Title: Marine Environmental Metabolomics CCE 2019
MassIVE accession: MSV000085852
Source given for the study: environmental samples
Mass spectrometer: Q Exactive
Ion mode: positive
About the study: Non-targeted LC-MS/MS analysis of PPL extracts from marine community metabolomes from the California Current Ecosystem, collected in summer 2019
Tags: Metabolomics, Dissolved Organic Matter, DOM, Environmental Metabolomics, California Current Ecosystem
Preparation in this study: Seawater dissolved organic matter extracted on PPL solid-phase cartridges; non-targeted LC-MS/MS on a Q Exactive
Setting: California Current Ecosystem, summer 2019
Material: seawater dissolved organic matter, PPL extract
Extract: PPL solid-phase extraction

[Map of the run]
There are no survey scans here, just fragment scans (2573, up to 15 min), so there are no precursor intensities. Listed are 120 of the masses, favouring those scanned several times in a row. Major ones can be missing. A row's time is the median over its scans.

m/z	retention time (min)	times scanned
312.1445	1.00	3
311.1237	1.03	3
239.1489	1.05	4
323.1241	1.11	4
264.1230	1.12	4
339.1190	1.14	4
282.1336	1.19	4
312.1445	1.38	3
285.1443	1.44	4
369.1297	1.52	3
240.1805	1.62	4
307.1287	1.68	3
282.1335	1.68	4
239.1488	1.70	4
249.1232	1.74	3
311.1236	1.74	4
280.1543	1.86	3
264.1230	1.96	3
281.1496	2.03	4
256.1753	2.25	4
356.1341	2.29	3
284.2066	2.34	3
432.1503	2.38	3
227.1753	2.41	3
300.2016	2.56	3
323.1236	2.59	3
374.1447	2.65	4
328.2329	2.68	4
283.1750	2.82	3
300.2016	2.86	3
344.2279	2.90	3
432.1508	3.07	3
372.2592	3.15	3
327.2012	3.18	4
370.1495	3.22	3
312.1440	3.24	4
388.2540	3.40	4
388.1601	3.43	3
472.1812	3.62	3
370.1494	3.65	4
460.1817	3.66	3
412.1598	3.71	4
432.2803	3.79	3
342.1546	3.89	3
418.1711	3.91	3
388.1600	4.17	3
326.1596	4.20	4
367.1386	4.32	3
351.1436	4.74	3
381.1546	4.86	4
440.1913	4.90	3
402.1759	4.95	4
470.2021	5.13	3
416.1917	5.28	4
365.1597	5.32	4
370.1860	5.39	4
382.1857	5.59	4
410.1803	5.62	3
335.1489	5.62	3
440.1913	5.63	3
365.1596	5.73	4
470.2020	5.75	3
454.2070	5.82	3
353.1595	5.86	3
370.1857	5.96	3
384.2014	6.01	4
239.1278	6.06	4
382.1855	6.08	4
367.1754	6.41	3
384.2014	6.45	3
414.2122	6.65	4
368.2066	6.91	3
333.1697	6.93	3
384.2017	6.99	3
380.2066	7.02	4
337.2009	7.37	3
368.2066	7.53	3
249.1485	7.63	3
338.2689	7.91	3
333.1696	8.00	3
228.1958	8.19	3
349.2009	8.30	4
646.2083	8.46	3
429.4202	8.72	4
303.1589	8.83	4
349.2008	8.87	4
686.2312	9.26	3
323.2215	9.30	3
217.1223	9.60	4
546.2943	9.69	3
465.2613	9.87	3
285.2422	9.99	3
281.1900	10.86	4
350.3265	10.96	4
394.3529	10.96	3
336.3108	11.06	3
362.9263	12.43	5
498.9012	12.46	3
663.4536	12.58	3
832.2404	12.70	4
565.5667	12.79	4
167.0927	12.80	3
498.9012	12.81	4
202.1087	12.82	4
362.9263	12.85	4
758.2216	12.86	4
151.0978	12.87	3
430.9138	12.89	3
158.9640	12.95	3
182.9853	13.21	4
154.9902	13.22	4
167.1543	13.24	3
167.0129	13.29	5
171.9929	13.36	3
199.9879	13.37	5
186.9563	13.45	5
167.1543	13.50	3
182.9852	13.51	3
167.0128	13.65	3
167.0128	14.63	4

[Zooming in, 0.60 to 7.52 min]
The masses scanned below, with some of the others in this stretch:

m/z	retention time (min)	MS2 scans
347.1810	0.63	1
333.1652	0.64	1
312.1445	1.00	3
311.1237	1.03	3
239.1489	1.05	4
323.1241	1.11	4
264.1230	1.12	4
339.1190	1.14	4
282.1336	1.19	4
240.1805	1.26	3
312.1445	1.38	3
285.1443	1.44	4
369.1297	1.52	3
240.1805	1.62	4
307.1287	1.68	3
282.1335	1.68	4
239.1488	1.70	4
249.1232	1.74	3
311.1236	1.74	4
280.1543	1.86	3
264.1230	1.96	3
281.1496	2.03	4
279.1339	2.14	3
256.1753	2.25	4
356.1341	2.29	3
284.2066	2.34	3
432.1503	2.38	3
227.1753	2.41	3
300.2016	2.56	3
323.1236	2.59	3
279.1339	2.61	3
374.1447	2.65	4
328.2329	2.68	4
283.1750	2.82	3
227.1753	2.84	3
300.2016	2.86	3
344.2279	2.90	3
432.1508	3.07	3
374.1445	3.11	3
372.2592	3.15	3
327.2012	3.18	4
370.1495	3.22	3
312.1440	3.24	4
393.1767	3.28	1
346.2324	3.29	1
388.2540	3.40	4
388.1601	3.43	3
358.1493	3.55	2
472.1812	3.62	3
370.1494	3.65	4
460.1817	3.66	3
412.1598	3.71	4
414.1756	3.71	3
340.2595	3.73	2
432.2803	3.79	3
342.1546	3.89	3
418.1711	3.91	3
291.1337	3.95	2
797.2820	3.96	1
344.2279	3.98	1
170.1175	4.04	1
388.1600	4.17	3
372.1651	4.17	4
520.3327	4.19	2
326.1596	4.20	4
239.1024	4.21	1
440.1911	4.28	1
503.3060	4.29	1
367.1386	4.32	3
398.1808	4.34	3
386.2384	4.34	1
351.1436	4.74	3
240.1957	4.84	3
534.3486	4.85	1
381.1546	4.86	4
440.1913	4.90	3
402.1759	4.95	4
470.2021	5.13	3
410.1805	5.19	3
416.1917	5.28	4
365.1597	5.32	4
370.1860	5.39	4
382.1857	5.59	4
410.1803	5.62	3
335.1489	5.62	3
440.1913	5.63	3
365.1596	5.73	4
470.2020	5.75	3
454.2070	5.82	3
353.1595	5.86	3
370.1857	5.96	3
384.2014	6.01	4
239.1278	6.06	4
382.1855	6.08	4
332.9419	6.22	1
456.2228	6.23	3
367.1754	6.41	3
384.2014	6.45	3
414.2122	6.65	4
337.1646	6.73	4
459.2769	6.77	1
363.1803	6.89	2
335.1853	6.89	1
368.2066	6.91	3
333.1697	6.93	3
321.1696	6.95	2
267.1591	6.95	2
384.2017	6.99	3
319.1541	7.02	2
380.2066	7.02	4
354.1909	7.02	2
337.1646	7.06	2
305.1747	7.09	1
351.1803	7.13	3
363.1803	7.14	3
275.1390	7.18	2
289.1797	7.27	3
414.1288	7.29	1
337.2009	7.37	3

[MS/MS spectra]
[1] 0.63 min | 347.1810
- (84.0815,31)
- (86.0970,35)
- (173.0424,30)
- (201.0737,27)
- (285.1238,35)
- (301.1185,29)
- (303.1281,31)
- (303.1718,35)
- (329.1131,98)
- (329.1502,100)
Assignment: Low-mass fragments fit 86.0970 C5H12N+, 84.0815 C5H10N+.

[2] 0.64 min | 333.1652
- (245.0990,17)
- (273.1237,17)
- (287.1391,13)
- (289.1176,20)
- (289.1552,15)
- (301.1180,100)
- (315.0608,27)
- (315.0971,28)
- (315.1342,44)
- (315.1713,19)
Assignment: No confident match or formula.

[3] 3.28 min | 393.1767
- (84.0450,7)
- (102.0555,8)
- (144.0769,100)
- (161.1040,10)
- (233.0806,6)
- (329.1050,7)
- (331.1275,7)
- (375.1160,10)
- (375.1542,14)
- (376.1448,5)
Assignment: Low-mass fragments fit 144.0769 C5H10N3O2+, 102.0555 C4H8NO2+, 84.0450 C4H6NO+. Candidate ion formulas, none certain: C18H25N4O6+, score 0.14.

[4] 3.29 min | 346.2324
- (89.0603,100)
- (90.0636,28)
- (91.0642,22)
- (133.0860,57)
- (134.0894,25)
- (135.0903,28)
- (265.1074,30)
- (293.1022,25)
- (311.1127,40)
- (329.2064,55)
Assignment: Losses from the precursor: NH3 to 329.2064. Low-mass fragments fit 89.0603 C4H9O2+.

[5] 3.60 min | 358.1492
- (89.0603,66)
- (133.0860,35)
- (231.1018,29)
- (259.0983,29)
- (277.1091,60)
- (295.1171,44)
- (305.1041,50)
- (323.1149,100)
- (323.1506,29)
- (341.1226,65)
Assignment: Likely formula C16H20O8 ([M+NH4]+, ion C16H24NO8+).

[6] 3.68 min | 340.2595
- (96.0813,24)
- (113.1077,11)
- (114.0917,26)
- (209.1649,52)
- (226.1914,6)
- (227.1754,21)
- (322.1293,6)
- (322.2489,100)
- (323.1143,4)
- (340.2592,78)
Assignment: The ion is C18H34N3O3+. Estimated probability 0.98. Class: Lactams.
Fragment ions:
- 340.2592 C18H34N3O3+ (precursor)
- 227.1754 C12H23N2O2+ loss of C6H11NO
- 226.1914 C12H24N3O+ loss of C6H10O2
- 209.1649 C12H21N2O+ loss of C6H13NO2
- 114.0917 C6H12NO+
- 113.1077 C6H13N2+
- 96.0813 C6H10N+

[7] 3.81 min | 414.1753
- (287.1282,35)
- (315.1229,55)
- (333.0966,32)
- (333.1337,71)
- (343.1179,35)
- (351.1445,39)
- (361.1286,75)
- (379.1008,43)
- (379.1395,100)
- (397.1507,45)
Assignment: Likely formula C19H24O9 ([M+NH4]+, ion C19H28NO9+). Estimated probability 0.99.
Fragment ions:
- 397.1507 C19H25O9+ loss of NH3
- 379.1395 C19H23O8+ loss of H2O + NH3
- 361.1286 C19H21O7+ loss of 2 H2O + NH3
- 351.1445 C18H23O7+ loss of CH5NO2
- 343.1179 C19H19O6+
- 333.1337 C18H21O6+
- 315.1229 C18H19O5+
- 287.1282 C17H19O4+

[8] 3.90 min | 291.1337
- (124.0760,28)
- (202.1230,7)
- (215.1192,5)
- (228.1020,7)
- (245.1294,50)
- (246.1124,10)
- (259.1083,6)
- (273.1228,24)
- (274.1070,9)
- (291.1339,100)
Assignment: The ion is C15H19N2O4+. Estimated probability 1.00.
Fragment ions:
- 291.1339 C15H19N2O4+ (precursor)
- 259.1083 C14H15N2O3+ loss of CH4O
- 246.1124 C14H16NO3+ loss of CH3NO
- 245.1294 C14H17N2O2+ loss of CH2O2
- 228.1020 C14H14NO2+ loss of CH5NO2
- 215.1192 C13H15N2O+ loss of C2H4O3
- 202.1230 C13H16NO+ loss of C2H3NO3
- 124.0760 C7H10NO+ loss of C8H9NO3

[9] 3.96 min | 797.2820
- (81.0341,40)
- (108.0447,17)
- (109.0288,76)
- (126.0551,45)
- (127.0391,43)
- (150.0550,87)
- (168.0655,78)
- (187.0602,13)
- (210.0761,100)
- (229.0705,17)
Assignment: Tentative composition C32H49N2O21+. Estimated probability 0.55.
Fragment ions:
- 229.0705 C10H13O6+
- 210.0761 C10H12NO4+
- 187.0602 C8H11O5+
- 168.0655 C8H10NO3+
- 150.0550 C8H8NO2+
- 127.0391 C6H7O3+
- 126.0551 C6H8NO2+
- 109.0288 C6H5O2+
- 108.0447 C6H6NO+
- 81.0341 C5H5O+

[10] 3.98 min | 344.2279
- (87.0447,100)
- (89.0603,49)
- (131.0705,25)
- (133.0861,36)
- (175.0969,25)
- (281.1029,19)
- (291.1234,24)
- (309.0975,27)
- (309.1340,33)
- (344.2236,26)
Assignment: [M+NH4]+ of C14H30O8; best candidate, uncertain: heptaethylene glycol, OCCOCCOCCOCCOCCOCCOCCO. Estimated probability 0.64.
Fragment ions:
- 175.0969 C8H15O4+
- 131.0705 C6H11O3+
- 89.0603 C4H9O2+
- 87.0447 C4H7O2+
Candidates for C14H30O8 [M+NH4]+, with the chance of each:
- heptaethylene glycol, OCCOCCOCCOCCOCCOCCOCCO (0.64)
- not listed (0.36)

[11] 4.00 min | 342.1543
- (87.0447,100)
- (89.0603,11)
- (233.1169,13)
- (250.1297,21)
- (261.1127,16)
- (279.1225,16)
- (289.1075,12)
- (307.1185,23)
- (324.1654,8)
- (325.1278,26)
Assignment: The ion is C16H24NO7+. Estimated probability 1.00.
Fragment ions:
- 307.1185 C16H19O6+ loss of H2O + NH3
- 289.1075 C16H17O5+ loss of 2 H2O + NH3
- 261.1127 C15H17O4+
- 250.1297 C10H20NO6+ loss of C6H4O
- 89.0603 C4H9O2+
- 87.0447 C4H7O2+

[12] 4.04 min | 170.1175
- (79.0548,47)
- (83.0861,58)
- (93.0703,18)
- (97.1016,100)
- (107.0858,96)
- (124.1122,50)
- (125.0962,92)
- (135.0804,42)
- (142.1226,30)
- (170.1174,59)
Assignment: The ion is C9H16NO2+. Estimated probability 1.00.
Fragment ions:
- 170.1174 C9H16NO2+ (precursor)
- 142.1226 C8H16NO+ loss of CO
- 135.0804 C9H11O+ loss of H2O + NH3
- 125.0962 C8H13O+ loss of CH3NO
- 124.1122 C8H14N+ loss of CH2O2
- 107.0858 C8H11+ loss of CH5NO2
- 97.1016 C7H13+ loss of C2H3NO2
- 93.0703 C7H9+ loss of C2H7NO2
- 83.0861 C6H11+ loss of C3H5NO2
- 79.0548 C6H7+ loss of C3H9NO2
Candidates for C9H17NO3 [M+H-H2O]+, with the chance of each:
- 9-amino-9-oxononanoic acid, NC(=O)CCCCCCCC(=O)O (0.10)
- not listed (0.90)

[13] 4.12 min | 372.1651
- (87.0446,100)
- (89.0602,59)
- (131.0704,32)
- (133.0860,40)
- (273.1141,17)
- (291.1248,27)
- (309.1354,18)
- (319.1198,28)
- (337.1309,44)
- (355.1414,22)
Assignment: Likely formula C17H22O8 ([M+NH4]+, ion C17H26NO8+). Estimated probability 0.94.
Fragment ions:
- 131.0704 C6H11O3+
- 89.0602 C4H9O2+
- 87.0446 C4H7O2+

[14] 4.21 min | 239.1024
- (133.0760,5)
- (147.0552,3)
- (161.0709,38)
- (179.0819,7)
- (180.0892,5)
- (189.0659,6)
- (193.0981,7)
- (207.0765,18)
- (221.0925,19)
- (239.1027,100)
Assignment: Likely formula C11H14N2O4 ([M+H]+, ion C11H15N2O4+). Estimated probability 0.98.
Fragment ions:
- 239.1027 C11H15N2O4+ (precursor)
- 221.0925 C11H13N2O3+ loss of H2O
- 207.0765 C10H11N2O3+ loss of CH4O
- 193.0981 C10H13N2O2+ loss of CH2O2
- 189.0659 C10H9N2O2+
- 180.0892 C9H12N2O2+•
- 179.0819 C9H11N2O2+ loss of C2H4O2
- 161.0709 C9H9N2O+ loss of C2H6O3
- 147.0552 C8H7N2O+ loss of C3H8O3
- 133.0760 C8H9N2+ loss of C3H6O4
Candidates for C11H14N2O4 [M+H]+, with the chance of each:
- 3-[5-(3-methoxy-3-oxopropyl)pyrazin-2-yl]propanoic acid, COC(=O)CCc1cnc(CCC(=O)O)cn1 (0.17)
- not listed (0.83)

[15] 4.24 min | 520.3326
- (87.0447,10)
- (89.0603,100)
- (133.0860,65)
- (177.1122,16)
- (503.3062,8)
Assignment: Neutral formula C22H46O12 ([M+NH4]+); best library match undecaethylene glycol, SMILES OCCOCCOCCOCCOCCOCCOCCOCCOCCOCCOCCO. (Organic oxygen compounds / Organooxygen compounds).
Fragment ions:
- 177.1122 C8H17O4+ (*CCOCCOCCOCCO)
- 89.0603 C4H9O2+ (*CCOCCO)
- 87.0447 C4H7O2+

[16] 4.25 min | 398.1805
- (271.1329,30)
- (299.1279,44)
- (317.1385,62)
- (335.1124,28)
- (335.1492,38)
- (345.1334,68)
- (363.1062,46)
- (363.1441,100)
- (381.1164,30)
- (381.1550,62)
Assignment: Likely formula C19H24O8 ([M+NH4]+, ion C19H28NO8+). Estimated probability 0.99.
Fragment ions:
- 381.1550 C19H25O8+ loss of NH3
- 363.1441 C19H23O7+ loss of H2O + NH3
- 345.1334 C19H21O6+ loss of 2 H2O + NH3
- 335.1492 C18H23O6+ loss of CH5NO2
- 317.1385 C18H21O5+
- 299.1279 C18H19O4+
- 271.1329 C17H19O3+

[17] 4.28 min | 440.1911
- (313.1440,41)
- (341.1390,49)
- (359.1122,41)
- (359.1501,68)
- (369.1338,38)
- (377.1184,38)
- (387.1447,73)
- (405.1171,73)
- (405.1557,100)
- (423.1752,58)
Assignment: Likely formula C21H26O9 ([M+NH4]+, ion C21H30NO9+). Estimated probability 0.94.
Fragment ions:
- 405.1557 C21H25O8+ loss of H2O + NH3
- 387.1447 C21H23O7+ loss of 2 H2O + NH3
- 369.1338 C21H21O6+
- 359.1501 C20H23O6+
- 341.1390 C20H21O5+
- 313.1440 C19H21O4+

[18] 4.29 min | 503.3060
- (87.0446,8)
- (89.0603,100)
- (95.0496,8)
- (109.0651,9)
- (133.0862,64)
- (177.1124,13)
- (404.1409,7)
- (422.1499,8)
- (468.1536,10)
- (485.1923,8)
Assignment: [M+H]+ of C22H46O12, probably undecaethylene glycol, OCCOCCOCCOCCOCCOCCOCCOCCOCCOCCOCCO. Estimated probability 0.75.
Fragment ions:
- 177.1124 C8H17O4+ (*CCOCCOCCOCCO)
- 109.0651 C7H9O+
- 95.0496 C6H7O+
- 89.0603 C4H9O2+ (*CCOCCO)
- 87.0446 C4H7O2+
Candidates for C22H46O12 [M+H]+, with the chance of each:
- undecaethylene glycol, OCCOCCOCCOCCOCCOCCOCCOCCOCCOCCOCCO (0.75)
- not listed (0.25)

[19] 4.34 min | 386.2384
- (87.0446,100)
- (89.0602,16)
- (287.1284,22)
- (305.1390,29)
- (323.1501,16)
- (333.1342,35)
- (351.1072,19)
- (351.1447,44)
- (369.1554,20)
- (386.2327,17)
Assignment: Likely formula C16H32O9 ([M+NH4]+, ion C16H36NO9+). Some main peaks are unassigned, so the spectrum may be mixed.

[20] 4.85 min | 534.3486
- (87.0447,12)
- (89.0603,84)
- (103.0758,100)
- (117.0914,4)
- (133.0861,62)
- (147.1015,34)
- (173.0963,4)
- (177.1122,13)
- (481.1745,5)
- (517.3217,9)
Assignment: [M+NH4]+ of C23H48O12, probably COCCOCCOCCOCCOCCOCCOCCOCCOCCOCCOCCO. Estimated probability 0.75. Class: Organooxygen compounds.
Fragment ions:
- 177.1122 C8H17O4+
- 173.0963 C12H13O+
- 147.1015 C7H15O3+ (*CCOCCOCCOC)
- 117.0914 C6H13O2+
- 103.0758 C5H11O2+ (*CCOCCOC)
- 89.0603 C4H9O2+
- 87.0447 C4H7O2+
Candidates for C23H48O12 [M+NH4]+, with the chance of each:
- COCCOCCOCCOCCOCCOCCOCCOCCOCCOCCOCCO (0.75)
- not listed (0.25)

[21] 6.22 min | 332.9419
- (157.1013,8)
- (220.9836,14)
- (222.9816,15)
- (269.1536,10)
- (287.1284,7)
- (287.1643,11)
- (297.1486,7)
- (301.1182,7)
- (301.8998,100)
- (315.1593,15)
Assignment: Losses from the precursor: CH5N to 301.8998.

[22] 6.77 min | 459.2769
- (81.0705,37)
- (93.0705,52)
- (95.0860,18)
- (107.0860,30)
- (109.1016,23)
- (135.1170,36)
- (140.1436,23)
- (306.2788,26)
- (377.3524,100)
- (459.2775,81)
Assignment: Low-mass fragments fit 140.1436 C9H18N+, 135.1170 C10H15+, 109.1016 C8H13+, 107.0860 C8H11+, 95.0860 C7H11+, 93.0705 C7H9+, 81.0705 C6H9+.

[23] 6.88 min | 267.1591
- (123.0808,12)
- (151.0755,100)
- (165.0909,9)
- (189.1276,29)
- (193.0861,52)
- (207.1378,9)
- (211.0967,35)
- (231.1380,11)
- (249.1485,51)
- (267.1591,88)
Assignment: Likely formula C15H22O4 ([M+H]+, ion C15H23O4+). Estimated probability 0.80.
Fragment ions:
- 267.1591 C15H23O4+ (precursor)
- 249.1485 C15H21O3+ loss of H2O
- 231.1380 C15H19O2+ loss of 2 H2O
- 211.0967 C11H15O4+ loss of C4H8
- 207.1378 C13H19O2+ loss of C2H4O2
- 193.0861 C11H13O3+ loss of C4H10O
- 189.1276 C13H17O+ loss of C2H6O3
- 165.0909 C10H13O2+ loss of C5H10O2
- 151.0755 C9H11O2+ loss of C6H12O2
- 123.0808 C8H11O+ loss of C7H12O3

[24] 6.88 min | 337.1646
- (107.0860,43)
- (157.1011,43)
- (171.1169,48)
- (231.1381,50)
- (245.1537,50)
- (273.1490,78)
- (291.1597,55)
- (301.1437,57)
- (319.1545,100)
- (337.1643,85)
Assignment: The ion is C18H25O6+. Estimated probability 1.00.
Fragment ions:
- 337.1643 C18H25O6+ (precursor)
- 319.1545 C18H23O5+ loss of H2O
- 301.1437 C18H21O4+ loss of 2 H2O
- 291.1597 C17H23O4+ loss of CH2O2
- 273.1490 C17H21O3+ loss of CH2O2 + H2O
- 245.1537 C16H21O2+ loss of C2H4O4
- 231.1381 C15H19O2+ loss of C3H6O4
- 171.1169 C13H15+ loss of C5H10O6
- 157.1011 C12H13+ loss of C6H12O6
- 107.0860 C8H11+

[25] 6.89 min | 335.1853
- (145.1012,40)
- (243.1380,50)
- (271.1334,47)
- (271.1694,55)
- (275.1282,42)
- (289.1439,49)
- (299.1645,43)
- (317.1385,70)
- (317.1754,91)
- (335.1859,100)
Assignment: The ion is C19H27O5+. Estimated probability 1.00.
Fragment ions:
- 335.1859 C19H27O5+ (precursor)
- 317.1754 C19H25O4+ loss of H2O
- 299.1645 C19H23O3+ loss of 2 H2O
- 289.1439 C17H21O4+ loss of C2H6O
- 275.1282 C16H19O4+ loss of C3H8O
- 271.1694 C18H23O2+ loss of CH2O2 + H2O
- 271.1334 C17H19O3+
- 243.1380 C16H19O2+ loss of C3H8O3

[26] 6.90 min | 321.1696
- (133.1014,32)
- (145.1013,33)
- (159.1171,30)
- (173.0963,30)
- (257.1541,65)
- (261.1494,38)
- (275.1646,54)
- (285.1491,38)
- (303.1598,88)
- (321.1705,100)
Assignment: The ion is C18H25O5+. Estimated probability 1.00.
Fragment ions:
- 321.1705 C18H25O5+ (precursor)
- 303.1598 C18H23O4+ loss of H2O
- 285.1491 C18H21O3+ loss of 2 H2O
- 275.1646 C17H23O3+ loss of CH2O2
- 261.1494 C16H21O3+ loss of C2H4O2
- 257.1541 C17H21O2+ loss of CH2O2 + H2O
- 173.0963 C12H13O+ loss of C6H12O4
- 159.1171 C12H15+ loss of C6H10O5

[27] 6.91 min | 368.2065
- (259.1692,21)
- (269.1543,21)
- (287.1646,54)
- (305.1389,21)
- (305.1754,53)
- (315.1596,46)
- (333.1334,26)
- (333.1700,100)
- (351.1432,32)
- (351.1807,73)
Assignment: Likely formula C19H26O6 ([M+NH4]+, ion C19H30NO6+). Estimated probability 0.98.
Fragment ions:
- 351.1807 C19H27O6+ loss of NH3
- 333.1700 C19H25O5+ loss of H2O + NH3
- 315.1596 C19H23O4+ loss of 2 H2O + NH3
- 305.1754 C18H25O4+ loss of CH5NO2
- 305.1389 C17H21O5+
- 287.1646 C18H23O3+
- 269.1543 C18H21O2+
- 259.1692 C17H23O2+ loss of C2H7NO4

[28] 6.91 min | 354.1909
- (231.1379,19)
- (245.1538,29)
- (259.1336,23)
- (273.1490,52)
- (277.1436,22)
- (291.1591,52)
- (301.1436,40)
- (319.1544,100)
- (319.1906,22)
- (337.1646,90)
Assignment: Likely formula C18H24O6 ([M+NH4]+, ion C18H28NO6+). Estimated probability 0.99.
Fragment ions:
- 319.1544 C18H23O5+ loss of H2O + NH3
- 301.1436 C18H21O4+ loss of 2 H2O + NH3
- 291.1591 C17H23O4+ loss of CH5NO2
- 277.1436 C16H21O4+ loss of C2H7NO2
- 273.1490 C17H21O3+
- 259.1336 C16H19O3+
- 245.1538 C16H21O2+ loss of C2H7NO4
- 231.1379 C15H19O2+ loss of C3H9NO4

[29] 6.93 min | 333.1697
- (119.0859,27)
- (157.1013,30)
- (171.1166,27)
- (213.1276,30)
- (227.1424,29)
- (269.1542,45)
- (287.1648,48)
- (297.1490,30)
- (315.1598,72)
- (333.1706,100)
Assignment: Comes out with scan 27, and the two masses fit one molecule, C19H26O6, as [M+NH4]+ there and [M+H-H2O]+ here. That would make the ion C19H25O5+.
Fragment ions:
- 333.1706 C19H25O5+ (precursor)
- 315.1598 C19H23O4+ loss of H2O
- 297.1490 C19H21O3+ loss of 2 H2O
- 287.1648 C18H23O3+ loss of CH2O2
- 269.1542 C18H21O2+ loss of CH2O2 + H2O
- 213.1276 C15H17O+ loss of C4H8O4
- 171.1166 C13H15+ loss of C6H10O5
- 157.1013 C12H13+ loss of C7H12O5
- 119.0859 C9H11+

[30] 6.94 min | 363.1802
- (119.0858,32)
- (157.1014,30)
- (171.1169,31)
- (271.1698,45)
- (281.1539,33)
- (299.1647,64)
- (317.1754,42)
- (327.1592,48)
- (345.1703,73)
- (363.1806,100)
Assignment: The ion is C20H27O6+. Estimated probability 1.00.
Fragment ions:
- 363.1806 C20H27O6+ (precursor)
- 345.1703 C20H25O5+ loss of H2O
- 327.1592 C20H23O4+ loss of 2 H2O
- 317.1754 C19H25O4+ loss of CH2O2
- 299.1647 C19H23O3+ loss of CH2O2 + H2O
- 281.1539 C19H21O2+
- 271.1698 C18H23O2+ loss of C2H4O4
- 171.1169 C13H15+ loss of C7H12O6
- 157.1014 C12H13+
- 119.0858 C9H11+

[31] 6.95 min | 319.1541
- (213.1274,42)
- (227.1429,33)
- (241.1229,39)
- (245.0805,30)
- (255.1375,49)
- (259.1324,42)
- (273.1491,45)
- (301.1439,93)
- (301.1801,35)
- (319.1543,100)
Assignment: Appears at about the same time as scan 28, and the two masses fit one molecule, C18H24O6, as [M+NH4]+ there and [M+H-H2O]+ here. The ion is then C18H23O5+.
Fragment ions:
- 319.1543 C18H23O5+ (precursor)
- 301.1439 C18H21O4+ loss of H2O
- 273.1491 C17H21O3+ loss of CH2O2
- 241.1229 C16H17O2+ loss of C2H6O3
- 227.1429 C16H19O+ loss of C2H4O4
- 213.1274 C15H17O+ loss of C3H6O4

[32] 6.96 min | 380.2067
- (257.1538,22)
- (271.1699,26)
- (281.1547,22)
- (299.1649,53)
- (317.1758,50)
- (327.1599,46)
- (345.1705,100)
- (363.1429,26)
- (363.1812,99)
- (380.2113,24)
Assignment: The ion is C20H30NO6+. Estimated probability 1.00.
Fragment ions:
- 380.2113 C20H30NO6+ (precursor)
- 363.1812 C20H27O6+ loss of NH3
- 345.1705 C20H25O5+ loss of H2O + NH3
- 327.1599 C20H23O4+ loss of 2 H2O + NH3
- 317.1758 C19H25O4+ loss of CH5NO2
- 299.1649 C19H23O3+
- 281.1547 C19H21O2+
- 271.1699 C18H23O2+ loss of C2H7NO4
- 257.1538 C17H21O2+ loss of C3H9NO4

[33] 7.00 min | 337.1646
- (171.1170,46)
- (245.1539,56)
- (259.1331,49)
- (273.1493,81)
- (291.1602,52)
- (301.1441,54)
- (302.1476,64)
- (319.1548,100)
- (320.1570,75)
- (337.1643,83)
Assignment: Likely formula C18H24O6 ([M+H]+, ion C18H25O6+). Estimated probability 0.95.
Fragment ions:
- 337.1643 C18H25O6+ (precursor)
- 319.1548 C18H23O5+ loss of H2O
- 301.1441 C18H21O4+ loss of 2 H2O
- 291.1602 C17H23O4+ loss of CH2O2
- 273.1493 C17H21O3+ loss of CH2O2 + H2O
- 259.1331 C16H19O3+ loss of C2H6O3
- 245.1539 C16H21O2+ loss of C2H4O4
- 171.1170 C13H15+ loss of C5H10O6

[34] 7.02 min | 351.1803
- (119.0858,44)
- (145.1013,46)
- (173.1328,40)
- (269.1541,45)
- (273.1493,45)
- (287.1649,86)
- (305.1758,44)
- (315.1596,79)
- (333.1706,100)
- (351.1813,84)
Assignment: The ion is C19H27O6+. Estimated probability 1.00.
Fragment ions:
- 351.1813 C19H27O6+ (precursor)
- 333.1706 C19H25O5+ loss of H2O
- 315.1596 C19H23O4+ loss of 2 H2O
- 305.1758 C18H25O4+ loss of CH2O2
- 287.1649 C18H23O3+ loss of CH2O2 + H2O
- 273.1493 C17H21O3+ loss of C2H6O3
- 269.1541 C18H21O2+
- 173.1328 C13H17+ loss of C6H10O6
- 119.0858 C9H11+

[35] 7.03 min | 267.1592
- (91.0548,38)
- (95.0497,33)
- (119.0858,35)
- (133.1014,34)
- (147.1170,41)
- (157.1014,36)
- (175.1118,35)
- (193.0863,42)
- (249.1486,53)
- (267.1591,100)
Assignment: The ion is C15H23O4+. Estimated probability 1.00.
Fragment ions:
- 267.1591 C15H23O4+ (precursor)
- 249.1486 C15H21O3+ loss of H2O
- 193.0863 C11H13O3+ loss of C4H10O
- 175.1118 C12H15O+ loss of C3H8O3
- 157.1014 C12H13+
- 147.1170 C11H15+ loss of C4H8O4
- 119.0858 C9H11+ loss of C6H12O4
- 95.0497 C6H7O+ loss of C9H16O3
- 91.0548 C7H7+ loss of C8H16O4

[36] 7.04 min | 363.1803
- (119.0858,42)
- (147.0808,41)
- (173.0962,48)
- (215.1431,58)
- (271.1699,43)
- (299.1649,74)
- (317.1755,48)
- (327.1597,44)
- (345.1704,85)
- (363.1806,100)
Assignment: The ion is C20H27O6+. Estimated probability 1.00.
Fragment ions:
- 363.1806 C20H27O6+ (precursor)
- 345.1704 C20H25O5+ loss of H2O
- 327.1597 C20H23O4+ loss of 2 H2O
- 317.1755 C19H25O4+ loss of CH2O2
- 299.1649 C19H23O3+ loss of CH2O2 + H2O
- 271.1699 C18H23O2+ loss of C2H4O4
- 215.1431 C15H19O+ loss of C5H8O5
- 173.0962 C12H13O+ loss of C8H14O5
- 147.0808 C10H11O+
- 119.0858 C9H11+

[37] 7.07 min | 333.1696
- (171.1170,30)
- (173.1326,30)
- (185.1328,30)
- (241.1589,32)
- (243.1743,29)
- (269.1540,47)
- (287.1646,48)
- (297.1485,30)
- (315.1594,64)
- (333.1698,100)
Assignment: Appears at about the same time as scan 27, and together they fit one molecule, C19H26O6, as [M+NH4]+ there and [M+H-H2O]+ here. That would make the ion C19H25O5+.
Fragment ions:
- 333.1698 C19H25O5+ (precursor)
- 315.1594 C19H23O4+ loss of H2O
- 297.1485 C19H21O3+ loss of 2 H2O
- 287.1646 C18H23O3+ loss of CH2O2
- 269.1540 C18H21O2+ loss of CH2O2 + H2O
- 243.1743 C17H23O+ loss of C2H2O4
- 241.1589 C17H21O+ loss of C2H4O4
- 185.1328 C14H17+ loss of C5H8O5
- 173.1326 C13H17+ loss of C6H8O5
- 171.1170 C13H15+ loss of C6H10O5

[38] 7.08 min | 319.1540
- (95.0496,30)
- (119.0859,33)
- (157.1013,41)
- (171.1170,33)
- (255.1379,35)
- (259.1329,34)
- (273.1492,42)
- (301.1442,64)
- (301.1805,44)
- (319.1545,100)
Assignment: Appears at about the same time as scan 28, and the two masses fit one molecule, C18H24O6, as [M+NH4]+ there and [M+H-H2O]+ here. That would make the ion C18H23O5+.
Fragment ions:
- 319.1545 C18H23O5+ (precursor)
- 301.1442 C18H21O4+ loss of H2O
- 273.1492 C17H21O3+ loss of CH2O2
- 259.1329 C16H19O3+ loss of C2H4O2
- 255.1379 C17H19O2+ loss of CH2O2 + H2O
- 171.1170 C13H15+ loss of C5H8O5
- 157.1013 C12H13+ loss of C6H10O5
- 119.0859 C9H11+
- 95.0496 C6H7O+

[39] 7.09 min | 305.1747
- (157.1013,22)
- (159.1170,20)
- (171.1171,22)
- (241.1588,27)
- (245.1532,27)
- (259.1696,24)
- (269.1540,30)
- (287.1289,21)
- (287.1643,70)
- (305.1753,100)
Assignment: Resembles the [M+H]+ spectrum of parthenolide (C=C1C(=O)OC2C1CCC(C)=CCCC1(C)OC21, m/z 249.1485); the precursor differs by +C3H4O. So [M+H]+ of C18H24O4. The link is tentative.
Fragment ions:
- 305.1753 C18H25O4+ (precursor)
- 287.1643 C18H23O3+ loss of H2O
- 269.1540 C18H21O2+ loss of 2 H2O
- 259.1696 C17H23O2+ loss of CH2O2
- 241.1588 C17H21O+ loss of CH2O2 + H2O
- 171.1171 C13H15+ loss of C5H10O4
- 159.1170 C12H15+ loss of C6H10O4
- 157.1013 C12H13+ loss of C6H12O4

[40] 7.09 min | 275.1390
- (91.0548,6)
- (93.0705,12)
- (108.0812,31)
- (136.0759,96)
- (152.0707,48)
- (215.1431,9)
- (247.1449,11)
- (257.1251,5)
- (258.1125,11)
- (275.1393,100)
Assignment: Likely formula C15H18N2O3 ([M+H]+, ion C15H19N2O3+). Estimated probability 0.97.
Fragment ions:
- 275.1393 C15H19N2O3+ (precursor)
- 258.1125 C15H16NO3+ loss of NH3
- 247.1449 C14H19N2O2+ loss of CO
- 152.0707 C8H10NO2+ loss of C7H9NO
- 136.0759 C8H10NO+ loss of C7H9NO2
- 108.0812 C7H10N+ loss of C8H9NO3
- 93.0705 C7H9+ loss of C8H10N2O3
- 91.0548 C7H7+ loss of C8H12N2O3

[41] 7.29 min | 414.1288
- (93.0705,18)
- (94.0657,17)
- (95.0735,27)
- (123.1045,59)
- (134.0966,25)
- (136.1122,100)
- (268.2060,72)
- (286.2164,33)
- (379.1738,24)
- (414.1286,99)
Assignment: Low-mass fragments fit 136.1122 C9H14N+, 134.0966 C9H12N+, 94.0657 C6H8N+, 93.0705 C7H9+.

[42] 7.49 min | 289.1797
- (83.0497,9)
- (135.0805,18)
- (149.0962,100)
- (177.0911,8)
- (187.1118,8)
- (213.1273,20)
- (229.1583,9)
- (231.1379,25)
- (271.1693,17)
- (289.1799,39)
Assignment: The ion is C18H25O3+. Estimated probability 1.00.
Fragment ions:
- 289.1799 C18H25O3+ (precursor)
- 271.1693 C18H23O2+ loss of H2O
- 231.1379 C15H19O2+ loss of C3H6O
- 213.1273 C15H17O+ loss of C3H8O2
- 187.1118 C13H15O+ loss of C5H10O2
- 177.0911 C11H13O2+ loss of C7H12O
- 149.0962 C10H13O+ loss of C8H12O2
- 135.0805 C9H11O+ loss of C9H14O2
- 83.0497 C5H7O+

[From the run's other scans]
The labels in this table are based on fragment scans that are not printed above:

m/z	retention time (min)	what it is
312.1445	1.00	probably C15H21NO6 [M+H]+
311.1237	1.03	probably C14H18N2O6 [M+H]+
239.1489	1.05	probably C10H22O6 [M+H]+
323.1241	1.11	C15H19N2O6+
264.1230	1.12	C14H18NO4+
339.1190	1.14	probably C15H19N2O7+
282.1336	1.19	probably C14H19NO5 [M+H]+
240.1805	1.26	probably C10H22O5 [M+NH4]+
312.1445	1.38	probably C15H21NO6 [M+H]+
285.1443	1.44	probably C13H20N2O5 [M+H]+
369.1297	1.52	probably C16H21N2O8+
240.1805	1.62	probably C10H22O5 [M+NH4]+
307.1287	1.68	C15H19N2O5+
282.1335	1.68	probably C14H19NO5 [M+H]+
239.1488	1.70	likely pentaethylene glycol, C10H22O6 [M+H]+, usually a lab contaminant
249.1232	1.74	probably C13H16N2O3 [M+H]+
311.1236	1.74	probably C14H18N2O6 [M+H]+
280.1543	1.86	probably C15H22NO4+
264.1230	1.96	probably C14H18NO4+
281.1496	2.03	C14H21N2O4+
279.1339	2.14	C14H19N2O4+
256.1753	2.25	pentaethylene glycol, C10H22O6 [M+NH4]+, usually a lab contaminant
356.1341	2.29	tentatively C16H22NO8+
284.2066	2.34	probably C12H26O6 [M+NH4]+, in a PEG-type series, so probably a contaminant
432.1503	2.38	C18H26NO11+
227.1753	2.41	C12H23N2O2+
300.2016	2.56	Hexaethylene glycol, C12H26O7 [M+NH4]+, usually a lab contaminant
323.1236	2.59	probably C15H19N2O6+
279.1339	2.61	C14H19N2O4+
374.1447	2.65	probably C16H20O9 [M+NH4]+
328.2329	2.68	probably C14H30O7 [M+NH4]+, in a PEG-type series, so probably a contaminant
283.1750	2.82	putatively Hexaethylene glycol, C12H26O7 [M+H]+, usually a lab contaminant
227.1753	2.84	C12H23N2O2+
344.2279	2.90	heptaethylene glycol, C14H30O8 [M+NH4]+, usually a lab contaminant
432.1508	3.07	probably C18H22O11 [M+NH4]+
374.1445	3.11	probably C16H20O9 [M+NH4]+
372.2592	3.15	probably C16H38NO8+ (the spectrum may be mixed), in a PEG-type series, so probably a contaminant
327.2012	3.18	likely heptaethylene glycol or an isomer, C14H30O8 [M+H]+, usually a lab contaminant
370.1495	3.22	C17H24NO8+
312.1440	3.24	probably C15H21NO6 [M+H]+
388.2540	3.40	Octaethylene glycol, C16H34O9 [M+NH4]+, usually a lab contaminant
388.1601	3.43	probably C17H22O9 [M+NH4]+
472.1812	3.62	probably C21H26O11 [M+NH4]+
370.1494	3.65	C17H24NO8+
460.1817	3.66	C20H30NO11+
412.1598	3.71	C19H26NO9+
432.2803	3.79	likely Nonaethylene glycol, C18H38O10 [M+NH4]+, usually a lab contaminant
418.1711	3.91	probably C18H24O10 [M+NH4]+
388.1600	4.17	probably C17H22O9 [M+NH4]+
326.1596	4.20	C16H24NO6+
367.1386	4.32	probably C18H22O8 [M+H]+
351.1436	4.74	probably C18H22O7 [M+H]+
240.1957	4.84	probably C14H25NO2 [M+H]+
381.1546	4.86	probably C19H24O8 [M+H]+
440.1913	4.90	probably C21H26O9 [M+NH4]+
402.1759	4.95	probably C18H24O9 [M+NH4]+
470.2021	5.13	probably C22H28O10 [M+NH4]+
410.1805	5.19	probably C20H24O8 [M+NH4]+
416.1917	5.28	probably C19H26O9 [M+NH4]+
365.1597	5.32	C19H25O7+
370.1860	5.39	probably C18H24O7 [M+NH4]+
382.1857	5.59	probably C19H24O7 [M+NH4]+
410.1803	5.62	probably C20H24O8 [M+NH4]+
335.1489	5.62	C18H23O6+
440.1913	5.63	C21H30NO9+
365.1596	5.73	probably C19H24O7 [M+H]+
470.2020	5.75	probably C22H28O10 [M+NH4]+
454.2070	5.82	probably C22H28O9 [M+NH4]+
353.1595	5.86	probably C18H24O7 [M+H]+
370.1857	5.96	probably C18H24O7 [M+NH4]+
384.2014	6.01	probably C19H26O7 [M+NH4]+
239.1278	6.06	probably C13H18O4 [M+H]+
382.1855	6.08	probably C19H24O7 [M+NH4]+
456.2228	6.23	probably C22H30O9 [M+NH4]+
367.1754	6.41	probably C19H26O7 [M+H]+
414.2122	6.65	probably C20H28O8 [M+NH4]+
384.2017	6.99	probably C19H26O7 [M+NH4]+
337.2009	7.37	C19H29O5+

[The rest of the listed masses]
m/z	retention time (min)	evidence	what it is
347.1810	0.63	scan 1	unknown
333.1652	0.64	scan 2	unknown
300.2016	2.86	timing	probably [M+NH4]+ of the molecule that gives 283.1750 (putatively Hexaethylene glycol), usually a lab contaminant
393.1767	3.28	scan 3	unknown
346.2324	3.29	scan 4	unknown
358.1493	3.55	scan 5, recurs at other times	probably C16H20O8 [M+NH4]+ (perhaps background, or a peak's tail)
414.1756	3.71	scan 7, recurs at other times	probably C19H24O9 [M+NH4]+ (perhaps background, or a peak's tail)
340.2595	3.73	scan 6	C18H34N3O3+
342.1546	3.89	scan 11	C16H24NO7+
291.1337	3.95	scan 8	C15H19N2O4+
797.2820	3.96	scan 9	tentatively C32H49N2O21+
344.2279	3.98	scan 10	tentatively heptaethylene glycol, C14H30O8 [M+NH4]+, usually a lab contaminant
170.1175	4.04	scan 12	C9H16NO2+
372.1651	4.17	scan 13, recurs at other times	probably C17H22O8 [M+NH4]+ (perhaps background, or a peak's tail)
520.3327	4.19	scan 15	putatively undecaethylene glycol, C22H46O12 [M+NH4]+, usually a lab contaminant
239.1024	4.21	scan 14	probably C11H14N2O4 [M+H]+
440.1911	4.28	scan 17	probably C21H26O9 [M+NH4]+
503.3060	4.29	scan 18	likely undecaethylene glycol, C22H46O12 [M+H]+, usually a lab contaminant
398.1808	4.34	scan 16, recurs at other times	probably C19H24O8 [M+NH4]+ (perhaps background, or a peak's tail)
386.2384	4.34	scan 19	probably C16H32O9 [M+NH4]+ (the spectrum may be mixed)
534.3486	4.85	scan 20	likely COCCOCCOCCOCCOCCOCCOCCOCCOCCOCCOCCO, C23H48O12 [M+NH4]+, usually a lab contaminant
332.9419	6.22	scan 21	unknown
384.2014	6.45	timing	probably [M+NH4]+ of the molecule that gives 367.1754 (C19H26O7)
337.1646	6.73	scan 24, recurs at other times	C18H25O6+ (perhaps background, or a peak's tail)
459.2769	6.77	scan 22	unknown
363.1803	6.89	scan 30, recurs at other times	C20H27O6+ (perhaps background, or a peak's tail)
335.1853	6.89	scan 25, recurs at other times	C19H27O5+ (perhaps background, or a peak's tail)
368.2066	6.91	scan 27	probably C19H26O6 [M+NH4]+
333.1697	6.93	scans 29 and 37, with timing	probably [M+H-H2O]+ of the molecule that gives 368.2066 (C19H26O6)
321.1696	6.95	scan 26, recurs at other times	C18H25O5+ (perhaps background, or a peak's tail)
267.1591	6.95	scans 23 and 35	probably C15H22O4 [M+H]+
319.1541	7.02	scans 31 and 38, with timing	probably [M+H-H2O]+ of the molecule that gives 354.1909 (C18H24O6)
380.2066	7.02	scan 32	C20H30NO6+
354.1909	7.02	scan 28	probably C18H24O6 [M+NH4]+
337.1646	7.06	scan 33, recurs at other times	probably C18H24O6 [M+H]+ (perhaps background, or a peak's tail)
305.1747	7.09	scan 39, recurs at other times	probably C18H24O4 [M+H]+ (perhaps background, or a peak's tail)
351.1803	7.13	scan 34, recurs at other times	C19H27O6+ (perhaps background, or a peak's tail)
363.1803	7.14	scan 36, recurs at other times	C20H27O6+ (perhaps background, or a peak's tail)
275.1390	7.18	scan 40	probably C15H18N2O3 [M+H]+
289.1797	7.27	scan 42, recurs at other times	C18H25O3+ (perhaps background, or a peak's tail)
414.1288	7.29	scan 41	unknown

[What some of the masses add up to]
- At 2.82 min, 2 masses probably come from one molecule, putatively Hexaethylene glycol (C12H26O7), usually a lab contaminant: 283.1750 [M+H]+ and 300.2016 [M+NH4]+.
- At 6.41 min, 2 masses probably come from one molecule, C19H26O7: 367.1754 [M+H]+ and 384.2014 [M+NH4]+.
- At 6.91 min, 2 masses probably come from one molecule, C19H26O6: 368.2066 [M+NH4]+ and 333.1697 [M+H-H2O]+.
- At 7.02 min, 2 masses probably come from one molecule, C18H24O6: 354.1909 [M+NH4]+ and 319.1541 [M+H-H2O]+.